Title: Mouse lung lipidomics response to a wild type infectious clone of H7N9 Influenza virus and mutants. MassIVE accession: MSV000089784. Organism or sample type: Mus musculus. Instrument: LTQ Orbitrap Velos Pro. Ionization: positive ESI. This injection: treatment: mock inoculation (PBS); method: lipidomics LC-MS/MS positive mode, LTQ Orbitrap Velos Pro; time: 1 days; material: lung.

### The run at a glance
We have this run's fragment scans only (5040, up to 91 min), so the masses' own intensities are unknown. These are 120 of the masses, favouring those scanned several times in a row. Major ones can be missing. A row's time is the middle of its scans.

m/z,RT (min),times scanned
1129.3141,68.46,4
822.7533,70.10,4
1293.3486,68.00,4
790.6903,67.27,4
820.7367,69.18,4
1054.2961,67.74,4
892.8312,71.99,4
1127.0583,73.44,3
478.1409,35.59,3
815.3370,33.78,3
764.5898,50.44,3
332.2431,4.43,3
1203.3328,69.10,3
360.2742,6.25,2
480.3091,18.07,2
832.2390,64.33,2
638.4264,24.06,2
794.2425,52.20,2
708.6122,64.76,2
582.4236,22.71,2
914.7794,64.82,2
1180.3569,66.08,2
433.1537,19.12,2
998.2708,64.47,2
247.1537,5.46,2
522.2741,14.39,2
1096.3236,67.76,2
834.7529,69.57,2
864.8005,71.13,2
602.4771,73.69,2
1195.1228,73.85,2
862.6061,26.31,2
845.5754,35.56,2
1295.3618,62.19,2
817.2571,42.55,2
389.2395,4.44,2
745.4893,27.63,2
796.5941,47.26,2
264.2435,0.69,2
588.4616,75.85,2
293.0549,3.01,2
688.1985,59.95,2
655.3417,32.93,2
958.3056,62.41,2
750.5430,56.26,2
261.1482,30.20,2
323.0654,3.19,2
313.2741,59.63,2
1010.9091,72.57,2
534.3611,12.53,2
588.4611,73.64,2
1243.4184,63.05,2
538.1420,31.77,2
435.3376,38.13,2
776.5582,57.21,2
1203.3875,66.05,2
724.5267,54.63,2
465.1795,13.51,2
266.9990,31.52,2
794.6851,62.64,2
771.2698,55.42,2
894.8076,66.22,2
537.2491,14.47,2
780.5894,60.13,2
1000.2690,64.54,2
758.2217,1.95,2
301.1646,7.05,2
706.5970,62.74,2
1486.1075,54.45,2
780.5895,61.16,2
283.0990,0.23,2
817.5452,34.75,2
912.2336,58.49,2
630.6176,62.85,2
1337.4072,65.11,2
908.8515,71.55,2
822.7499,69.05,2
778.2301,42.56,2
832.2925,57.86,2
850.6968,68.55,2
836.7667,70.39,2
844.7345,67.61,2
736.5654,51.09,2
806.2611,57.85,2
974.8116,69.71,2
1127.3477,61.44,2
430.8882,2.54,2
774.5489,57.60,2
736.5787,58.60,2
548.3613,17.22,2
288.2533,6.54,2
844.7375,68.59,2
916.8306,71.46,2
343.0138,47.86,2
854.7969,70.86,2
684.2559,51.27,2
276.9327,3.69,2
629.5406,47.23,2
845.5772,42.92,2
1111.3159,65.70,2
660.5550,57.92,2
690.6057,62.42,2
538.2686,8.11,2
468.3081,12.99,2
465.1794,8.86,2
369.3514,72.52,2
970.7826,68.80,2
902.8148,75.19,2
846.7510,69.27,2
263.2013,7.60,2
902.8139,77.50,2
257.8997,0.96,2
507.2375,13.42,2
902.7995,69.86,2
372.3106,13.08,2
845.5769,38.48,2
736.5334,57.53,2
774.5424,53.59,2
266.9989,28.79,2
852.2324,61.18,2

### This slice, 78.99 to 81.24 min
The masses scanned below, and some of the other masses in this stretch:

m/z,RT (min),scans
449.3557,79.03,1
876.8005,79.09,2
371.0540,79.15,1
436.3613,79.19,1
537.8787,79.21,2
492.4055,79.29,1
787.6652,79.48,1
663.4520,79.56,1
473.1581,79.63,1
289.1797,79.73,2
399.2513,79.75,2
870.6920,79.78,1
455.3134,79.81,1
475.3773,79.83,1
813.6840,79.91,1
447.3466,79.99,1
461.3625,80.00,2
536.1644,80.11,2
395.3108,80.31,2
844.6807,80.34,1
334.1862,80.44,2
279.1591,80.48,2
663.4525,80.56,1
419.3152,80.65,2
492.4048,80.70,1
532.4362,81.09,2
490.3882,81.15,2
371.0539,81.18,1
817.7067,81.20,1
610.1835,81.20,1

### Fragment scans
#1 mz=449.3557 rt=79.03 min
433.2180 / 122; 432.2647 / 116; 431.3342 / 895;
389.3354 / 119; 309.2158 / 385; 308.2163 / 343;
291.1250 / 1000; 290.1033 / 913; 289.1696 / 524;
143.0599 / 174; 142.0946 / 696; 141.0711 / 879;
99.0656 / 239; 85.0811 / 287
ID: Precursor loses C2H4O2 to 389.3354. Fragments with one fitting formula: 143.0599 C9H7N2+.

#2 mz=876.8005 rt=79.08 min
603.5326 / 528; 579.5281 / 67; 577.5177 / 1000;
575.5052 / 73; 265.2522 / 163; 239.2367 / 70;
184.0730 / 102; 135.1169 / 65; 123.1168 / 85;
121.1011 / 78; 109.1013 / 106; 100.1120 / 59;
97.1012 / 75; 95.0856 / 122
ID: Peaks explained: 603.5326 C39H71O4+, 577.5177 C37H69O4+. triacylglycerol; TG 52:2; C55H102O6; [M+NH4]+. Sum composition; the individual chains are not resolved.

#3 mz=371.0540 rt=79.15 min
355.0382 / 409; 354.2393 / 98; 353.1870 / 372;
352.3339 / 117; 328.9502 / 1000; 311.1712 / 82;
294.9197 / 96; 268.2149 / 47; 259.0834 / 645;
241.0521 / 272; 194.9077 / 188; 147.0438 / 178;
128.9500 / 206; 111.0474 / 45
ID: Likely metal adduct ion. This scan alone may not settle the call. Estimated probability 0.76.

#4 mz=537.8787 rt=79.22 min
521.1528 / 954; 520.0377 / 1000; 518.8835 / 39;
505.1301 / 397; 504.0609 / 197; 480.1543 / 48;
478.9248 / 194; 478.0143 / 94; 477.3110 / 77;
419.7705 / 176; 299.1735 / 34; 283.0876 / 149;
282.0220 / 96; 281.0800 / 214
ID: Likely inorganic or metal-containing ion. This scan alone may not settle the call. Estimated probability 0.78.

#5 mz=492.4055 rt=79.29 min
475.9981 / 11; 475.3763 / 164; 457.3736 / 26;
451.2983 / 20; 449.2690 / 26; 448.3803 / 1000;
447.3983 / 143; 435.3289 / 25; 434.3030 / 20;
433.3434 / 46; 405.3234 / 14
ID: Formula candidates: C30H54NO4+, score 0.57. Assuming C30H54NO4+: assigned ions: 475.3763 C30H51O4+, 448.3803 C28H50NO3+.

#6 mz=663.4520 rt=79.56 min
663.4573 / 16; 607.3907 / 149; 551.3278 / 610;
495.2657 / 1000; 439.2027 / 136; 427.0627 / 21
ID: Precursor loses C4H8 to 607.3907. Fragment formulas: 607.3907 C38H56O4P+, 551.3278 C34H48O4P+, 495.2657 C30H40O4P+. [M+H]+ of C42H63O4P, probably Tris(2,4-di-tert-butylphenyl)phosphate, CC(C)(C)c1ccc(OP(=O)(Oc2ccc(C(C)(C)C)cc2C(C)(C)C)Oc2ccc(C(C)(C)C)cc2C(C)(C)C)c(C(C)(C)C)c1. Estimated probability 0.80.
Possible structures for C42H63O4P [M+H]+ (probability): Tris(2,4-di-tert-butylphenyl)phosphate, CC(C)(C)c1ccc(OP(=O)(Oc2ccc(C(C)(C)C)cc2C(C)(C)C)Oc2ccc(C(C)(C)C)cc2C(C)(C)C)c(C(C)(C)C)c1, p=0.80 | tris(3,5-ditert-butylphenyl) phosphate, CC(C)(C)c1cc(OP(=O)(Oc2cc(C(C)(C)C)cc(C(C)(C)C)c2)Oc2cc(C(C)(C)C)cc(C(C)(C)C)c2)cc(C(C)(C)C)c1, p=0.04 | not listed, p=0.16

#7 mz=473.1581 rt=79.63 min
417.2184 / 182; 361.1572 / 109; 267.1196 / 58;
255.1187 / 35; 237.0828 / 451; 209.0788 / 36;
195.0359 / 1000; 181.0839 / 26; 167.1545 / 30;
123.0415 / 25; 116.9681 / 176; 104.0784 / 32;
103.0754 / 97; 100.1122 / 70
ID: Fragments with one fitting formula: 103.0754 C5H11O2+, 100.1122 C6H14N+.

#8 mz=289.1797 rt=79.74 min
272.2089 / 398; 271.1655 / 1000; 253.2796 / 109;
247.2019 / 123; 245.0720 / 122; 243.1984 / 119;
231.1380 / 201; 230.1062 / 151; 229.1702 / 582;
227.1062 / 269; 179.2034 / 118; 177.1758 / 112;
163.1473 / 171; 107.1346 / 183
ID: Best ion formula, uncertain: C18H25O3+. Much of the strong signal is not assigned to this ion.

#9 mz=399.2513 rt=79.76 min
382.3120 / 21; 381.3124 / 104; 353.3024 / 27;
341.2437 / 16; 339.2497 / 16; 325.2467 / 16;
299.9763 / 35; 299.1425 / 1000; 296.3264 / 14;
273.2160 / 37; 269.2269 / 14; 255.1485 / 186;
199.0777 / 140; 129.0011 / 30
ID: Ion formula C18H40O7P+; adduct and structure open. This scan alone may not settle the call. Much of the strong signal is not assigned to this ion.

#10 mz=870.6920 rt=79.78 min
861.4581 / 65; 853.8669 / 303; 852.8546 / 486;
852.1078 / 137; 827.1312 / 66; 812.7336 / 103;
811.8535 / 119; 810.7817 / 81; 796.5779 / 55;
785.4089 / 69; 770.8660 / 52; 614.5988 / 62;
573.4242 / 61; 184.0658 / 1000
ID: Best ion formula, uncertain: C50H97NO8P+.

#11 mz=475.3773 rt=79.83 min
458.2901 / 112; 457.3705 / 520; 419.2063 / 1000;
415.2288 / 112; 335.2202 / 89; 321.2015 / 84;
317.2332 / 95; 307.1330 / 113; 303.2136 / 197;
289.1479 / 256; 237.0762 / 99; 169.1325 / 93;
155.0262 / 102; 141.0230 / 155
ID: Best ion formula, uncertain: C30H51O4+. Much of the strong signal is not assigned to this ion.

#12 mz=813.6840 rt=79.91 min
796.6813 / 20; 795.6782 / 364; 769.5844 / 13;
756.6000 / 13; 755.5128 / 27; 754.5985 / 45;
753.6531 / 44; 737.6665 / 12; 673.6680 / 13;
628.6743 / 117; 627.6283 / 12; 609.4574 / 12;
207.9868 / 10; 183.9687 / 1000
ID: Best ion formula, uncertain: C47H94N2O6P+. This scan alone may not settle the call.

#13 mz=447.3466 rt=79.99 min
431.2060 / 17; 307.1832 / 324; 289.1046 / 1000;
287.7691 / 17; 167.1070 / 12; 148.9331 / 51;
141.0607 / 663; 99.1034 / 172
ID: Best ion formula, uncertain: C28H47O4+. This scan alone may not settle the call. Much of the strong signal is not assigned to this ion.

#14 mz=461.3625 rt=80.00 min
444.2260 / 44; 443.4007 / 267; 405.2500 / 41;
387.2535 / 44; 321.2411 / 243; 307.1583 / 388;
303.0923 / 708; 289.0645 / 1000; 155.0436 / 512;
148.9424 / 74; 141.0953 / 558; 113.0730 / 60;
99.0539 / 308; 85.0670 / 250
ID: Ion formula C29H49O4+; adduct and structure open. This scan alone may not settle the call. Much of the strong signal is not assigned to this ion.

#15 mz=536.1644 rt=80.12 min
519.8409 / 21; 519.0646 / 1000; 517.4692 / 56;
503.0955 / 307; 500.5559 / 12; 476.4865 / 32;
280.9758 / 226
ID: Likely siloxane background ion. This scan alone may not settle the call. Estimated probability 0.93.

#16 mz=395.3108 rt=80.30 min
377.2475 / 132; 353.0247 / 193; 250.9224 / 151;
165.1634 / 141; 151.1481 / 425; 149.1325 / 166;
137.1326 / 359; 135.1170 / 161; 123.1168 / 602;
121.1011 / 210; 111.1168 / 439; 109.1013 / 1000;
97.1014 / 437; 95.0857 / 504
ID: Fragments with one fitting formula: 123.1168 C9H15+, 111.1168 C8H15+, 109.1013 C8H13+, 97.1014 C7H13+, 95.0857 C7H11+. Formula candidates: C19H43N2O6+, score 0.30.

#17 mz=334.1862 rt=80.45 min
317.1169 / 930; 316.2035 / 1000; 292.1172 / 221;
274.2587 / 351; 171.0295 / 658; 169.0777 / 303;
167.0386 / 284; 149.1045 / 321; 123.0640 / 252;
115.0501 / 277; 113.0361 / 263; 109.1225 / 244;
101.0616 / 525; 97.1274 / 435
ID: Fragments with one fitting formula: 115.0501 C4H7N2O2+.

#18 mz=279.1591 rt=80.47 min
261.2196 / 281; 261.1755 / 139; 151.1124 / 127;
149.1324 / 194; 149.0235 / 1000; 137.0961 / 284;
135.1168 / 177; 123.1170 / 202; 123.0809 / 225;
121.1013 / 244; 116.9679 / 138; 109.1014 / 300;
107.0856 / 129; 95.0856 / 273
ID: Peaks explained: 149.0235 C8H5O3+, 137.0961 C9H13O+, 109.1014 C8H13+, 95.0856 C7H11+. C16H23O4+; most likely C16H22O4 as [M+H]+. No structure assigned. Estimated probability 0.96. Class: Benzene and substituted derivatives.
Possible structures for C16H22O4 [M+H]+ (probability): Dibutyl phthalate, CCCCOC(=O)c1ccccc1C(=O)OCCCC, p=0.20 | MEHP, CCCCC(CC)COC(=O)c1ccccc1C(=O)O, p=0.06 | Diisobutyl phthalate, CC(C)COC(=O)c1ccccc1C(=O)OCC(C)C, p=0.05 | Octyl hydrogen phthalate, CCCCCCCCOC(=O)c1ccccc1C(=O)O, p=0.05 | not listed, p=0.64

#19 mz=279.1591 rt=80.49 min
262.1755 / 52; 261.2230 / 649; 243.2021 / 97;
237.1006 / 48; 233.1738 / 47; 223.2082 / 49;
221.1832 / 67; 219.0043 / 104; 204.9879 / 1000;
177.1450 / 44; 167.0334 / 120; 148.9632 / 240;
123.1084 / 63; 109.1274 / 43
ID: Ion formula C16H23O4+; adduct and structure open. This scan alone may not settle the call. Much of the strong signal is not assigned to this ion.

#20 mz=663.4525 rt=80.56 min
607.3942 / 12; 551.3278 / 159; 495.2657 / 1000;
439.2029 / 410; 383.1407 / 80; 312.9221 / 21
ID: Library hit: Tris(2,4-di-tert-butylphenyl)phosphate; C42H63O4P; [M+H]+; CC(C)(C)c1ccc(OP(=O)(Oc2ccc(C(C)(C)C)cc2C(C)(C)C)Oc2ccc(C(C)(C)C)cc2C(C)(C)C)c(C(C)(C)C)c1. No standard was run, so an isomer is possible.

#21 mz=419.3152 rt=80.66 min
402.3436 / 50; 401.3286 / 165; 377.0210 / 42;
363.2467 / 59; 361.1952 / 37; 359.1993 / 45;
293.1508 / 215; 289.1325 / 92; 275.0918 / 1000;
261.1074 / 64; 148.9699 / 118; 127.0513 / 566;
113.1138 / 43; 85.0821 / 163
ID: Best ion formula, uncertain: C26H43O4+. This scan alone may not settle the call. Much of the strong signal is not assigned to this ion.

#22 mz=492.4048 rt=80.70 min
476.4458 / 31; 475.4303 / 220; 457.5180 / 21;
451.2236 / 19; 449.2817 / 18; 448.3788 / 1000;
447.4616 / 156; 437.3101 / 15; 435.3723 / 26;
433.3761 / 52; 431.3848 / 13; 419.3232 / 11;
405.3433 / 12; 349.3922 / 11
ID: Formula candidates: C30H54NO4+, score 0.35.

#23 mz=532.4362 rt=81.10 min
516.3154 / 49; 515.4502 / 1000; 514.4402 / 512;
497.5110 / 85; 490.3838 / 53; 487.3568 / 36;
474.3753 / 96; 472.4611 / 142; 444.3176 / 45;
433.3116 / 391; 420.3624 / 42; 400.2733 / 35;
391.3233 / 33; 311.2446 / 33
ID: Best ion formula, uncertain: C33H58NO4+. This scan alone may not settle the call. Much of the strong signal is not assigned to this ion.

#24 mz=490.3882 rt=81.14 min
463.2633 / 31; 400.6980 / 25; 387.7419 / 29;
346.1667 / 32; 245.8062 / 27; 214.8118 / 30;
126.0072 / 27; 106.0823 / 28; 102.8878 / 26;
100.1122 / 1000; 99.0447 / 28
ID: Ion formula C30H52NO4+; adduct and structure open. Estimated probability 0.94.

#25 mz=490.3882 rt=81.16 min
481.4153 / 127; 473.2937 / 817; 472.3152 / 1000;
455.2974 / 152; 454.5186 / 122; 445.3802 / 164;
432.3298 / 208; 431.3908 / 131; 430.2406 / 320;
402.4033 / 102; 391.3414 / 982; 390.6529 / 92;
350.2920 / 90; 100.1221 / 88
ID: Best ion formula, uncertain: C30H52NO4+.

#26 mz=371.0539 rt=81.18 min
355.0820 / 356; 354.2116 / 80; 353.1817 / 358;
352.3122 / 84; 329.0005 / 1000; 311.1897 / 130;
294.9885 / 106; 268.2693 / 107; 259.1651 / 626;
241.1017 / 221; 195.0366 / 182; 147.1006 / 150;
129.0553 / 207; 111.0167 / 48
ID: Likely metal adduct ion. This scan alone may not settle the call. Estimated probability 0.76.

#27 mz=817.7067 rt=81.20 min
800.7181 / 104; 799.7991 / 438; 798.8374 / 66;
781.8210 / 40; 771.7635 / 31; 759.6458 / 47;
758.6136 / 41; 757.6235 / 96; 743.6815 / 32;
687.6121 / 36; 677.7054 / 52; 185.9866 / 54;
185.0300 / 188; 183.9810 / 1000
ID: Best ion formula, uncertain: C47H96N2O6P+. The selected precursor is its M+2 isotope peak.

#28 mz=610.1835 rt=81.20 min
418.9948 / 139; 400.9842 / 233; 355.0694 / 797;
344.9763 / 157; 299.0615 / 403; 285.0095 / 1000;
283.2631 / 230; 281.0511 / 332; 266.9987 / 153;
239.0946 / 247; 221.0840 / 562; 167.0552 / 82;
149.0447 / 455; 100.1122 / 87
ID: Fragments with one fitting formula: 149.0447 C5H9O5+, 100.1122 C6H14N+.

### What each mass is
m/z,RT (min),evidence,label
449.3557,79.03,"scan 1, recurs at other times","unassigned (perhaps background, or a peak's tail)"
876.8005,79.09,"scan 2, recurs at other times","TG 52:2, C55H102O6 [M+NH4]+ (perhaps background, or a peak's tail)"
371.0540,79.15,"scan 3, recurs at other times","probably a metal adduct ion (perhaps background, or a peak's tail)"
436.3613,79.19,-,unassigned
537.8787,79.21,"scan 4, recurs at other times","probably an inorganic or metal-containing ion (perhaps background, or a peak's tail)"
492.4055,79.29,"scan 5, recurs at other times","unassigned (perhaps background, or a peak's tail)"
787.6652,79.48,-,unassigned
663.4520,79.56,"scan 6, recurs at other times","likely Tris(2,4-di-tert-butylphenyl)phosphate, C42H63O4P [M+H]+, usually a lab contaminant (perhaps background, or a peak's tail)"
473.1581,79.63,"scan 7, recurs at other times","unassigned (perhaps background, or a peak's tail)"
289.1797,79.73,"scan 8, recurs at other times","tentatively C18H25O3+ (the spectrum may be mixed) (perhaps background, or a peak's tail)"
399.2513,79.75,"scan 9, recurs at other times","probably C18H40O7P+ (the spectrum may be mixed) (perhaps background, or a peak's tail)"
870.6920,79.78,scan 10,tentatively C50H97NO8P+
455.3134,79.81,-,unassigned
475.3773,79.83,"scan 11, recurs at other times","tentatively C30H51O4+ (the spectrum may be mixed) (perhaps background, or a peak's tail)"
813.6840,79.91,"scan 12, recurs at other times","tentatively C47H94N2O6P+ (perhaps background, or a peak's tail)"
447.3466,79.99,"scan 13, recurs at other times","tentatively C28H47O4+ (the spectrum may be mixed) (perhaps background, or a peak's tail)"
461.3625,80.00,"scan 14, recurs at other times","probably C29H49O4+ (the spectrum may be mixed) (perhaps background, or a peak's tail)"
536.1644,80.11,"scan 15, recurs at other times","probably a siloxane background ion (perhaps background, or a peak's tail)"
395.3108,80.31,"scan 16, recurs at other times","unassigned (perhaps background, or a peak's tail)"
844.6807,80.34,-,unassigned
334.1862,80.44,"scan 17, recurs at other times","unassigned (perhaps background, or a peak's tail)"
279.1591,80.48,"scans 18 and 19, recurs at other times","probably C16H22O4 [M+H]+ (perhaps background, or a peak's tail)"
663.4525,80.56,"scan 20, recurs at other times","putatively Tris(2,4-di-tert-butylphenyl)phosphate, C42H63O4P [M+H]+, usually a lab contaminant (perhaps background, or a peak's tail)"
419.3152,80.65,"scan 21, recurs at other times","tentatively C26H43O4+ (the spectrum may be mixed) (perhaps background, or a peak's tail)"
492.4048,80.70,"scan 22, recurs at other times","unassigned (perhaps background, or a peak's tail)"
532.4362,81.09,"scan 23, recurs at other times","tentatively C33H58NO4+ (the spectrum may be mixed) (perhaps background, or a peak's tail)"
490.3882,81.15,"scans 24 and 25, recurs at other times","C30H52NO4+ (perhaps background, or a peak's tail)"
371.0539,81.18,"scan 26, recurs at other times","probably a metal adduct ion (perhaps background, or a peak's tail)"
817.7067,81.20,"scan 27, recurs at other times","perhaps an isotope peak of C47H96N2O6P+ (perhaps background, or a peak's tail)"
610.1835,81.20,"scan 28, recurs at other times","unassigned (perhaps background, or a peak's tail)"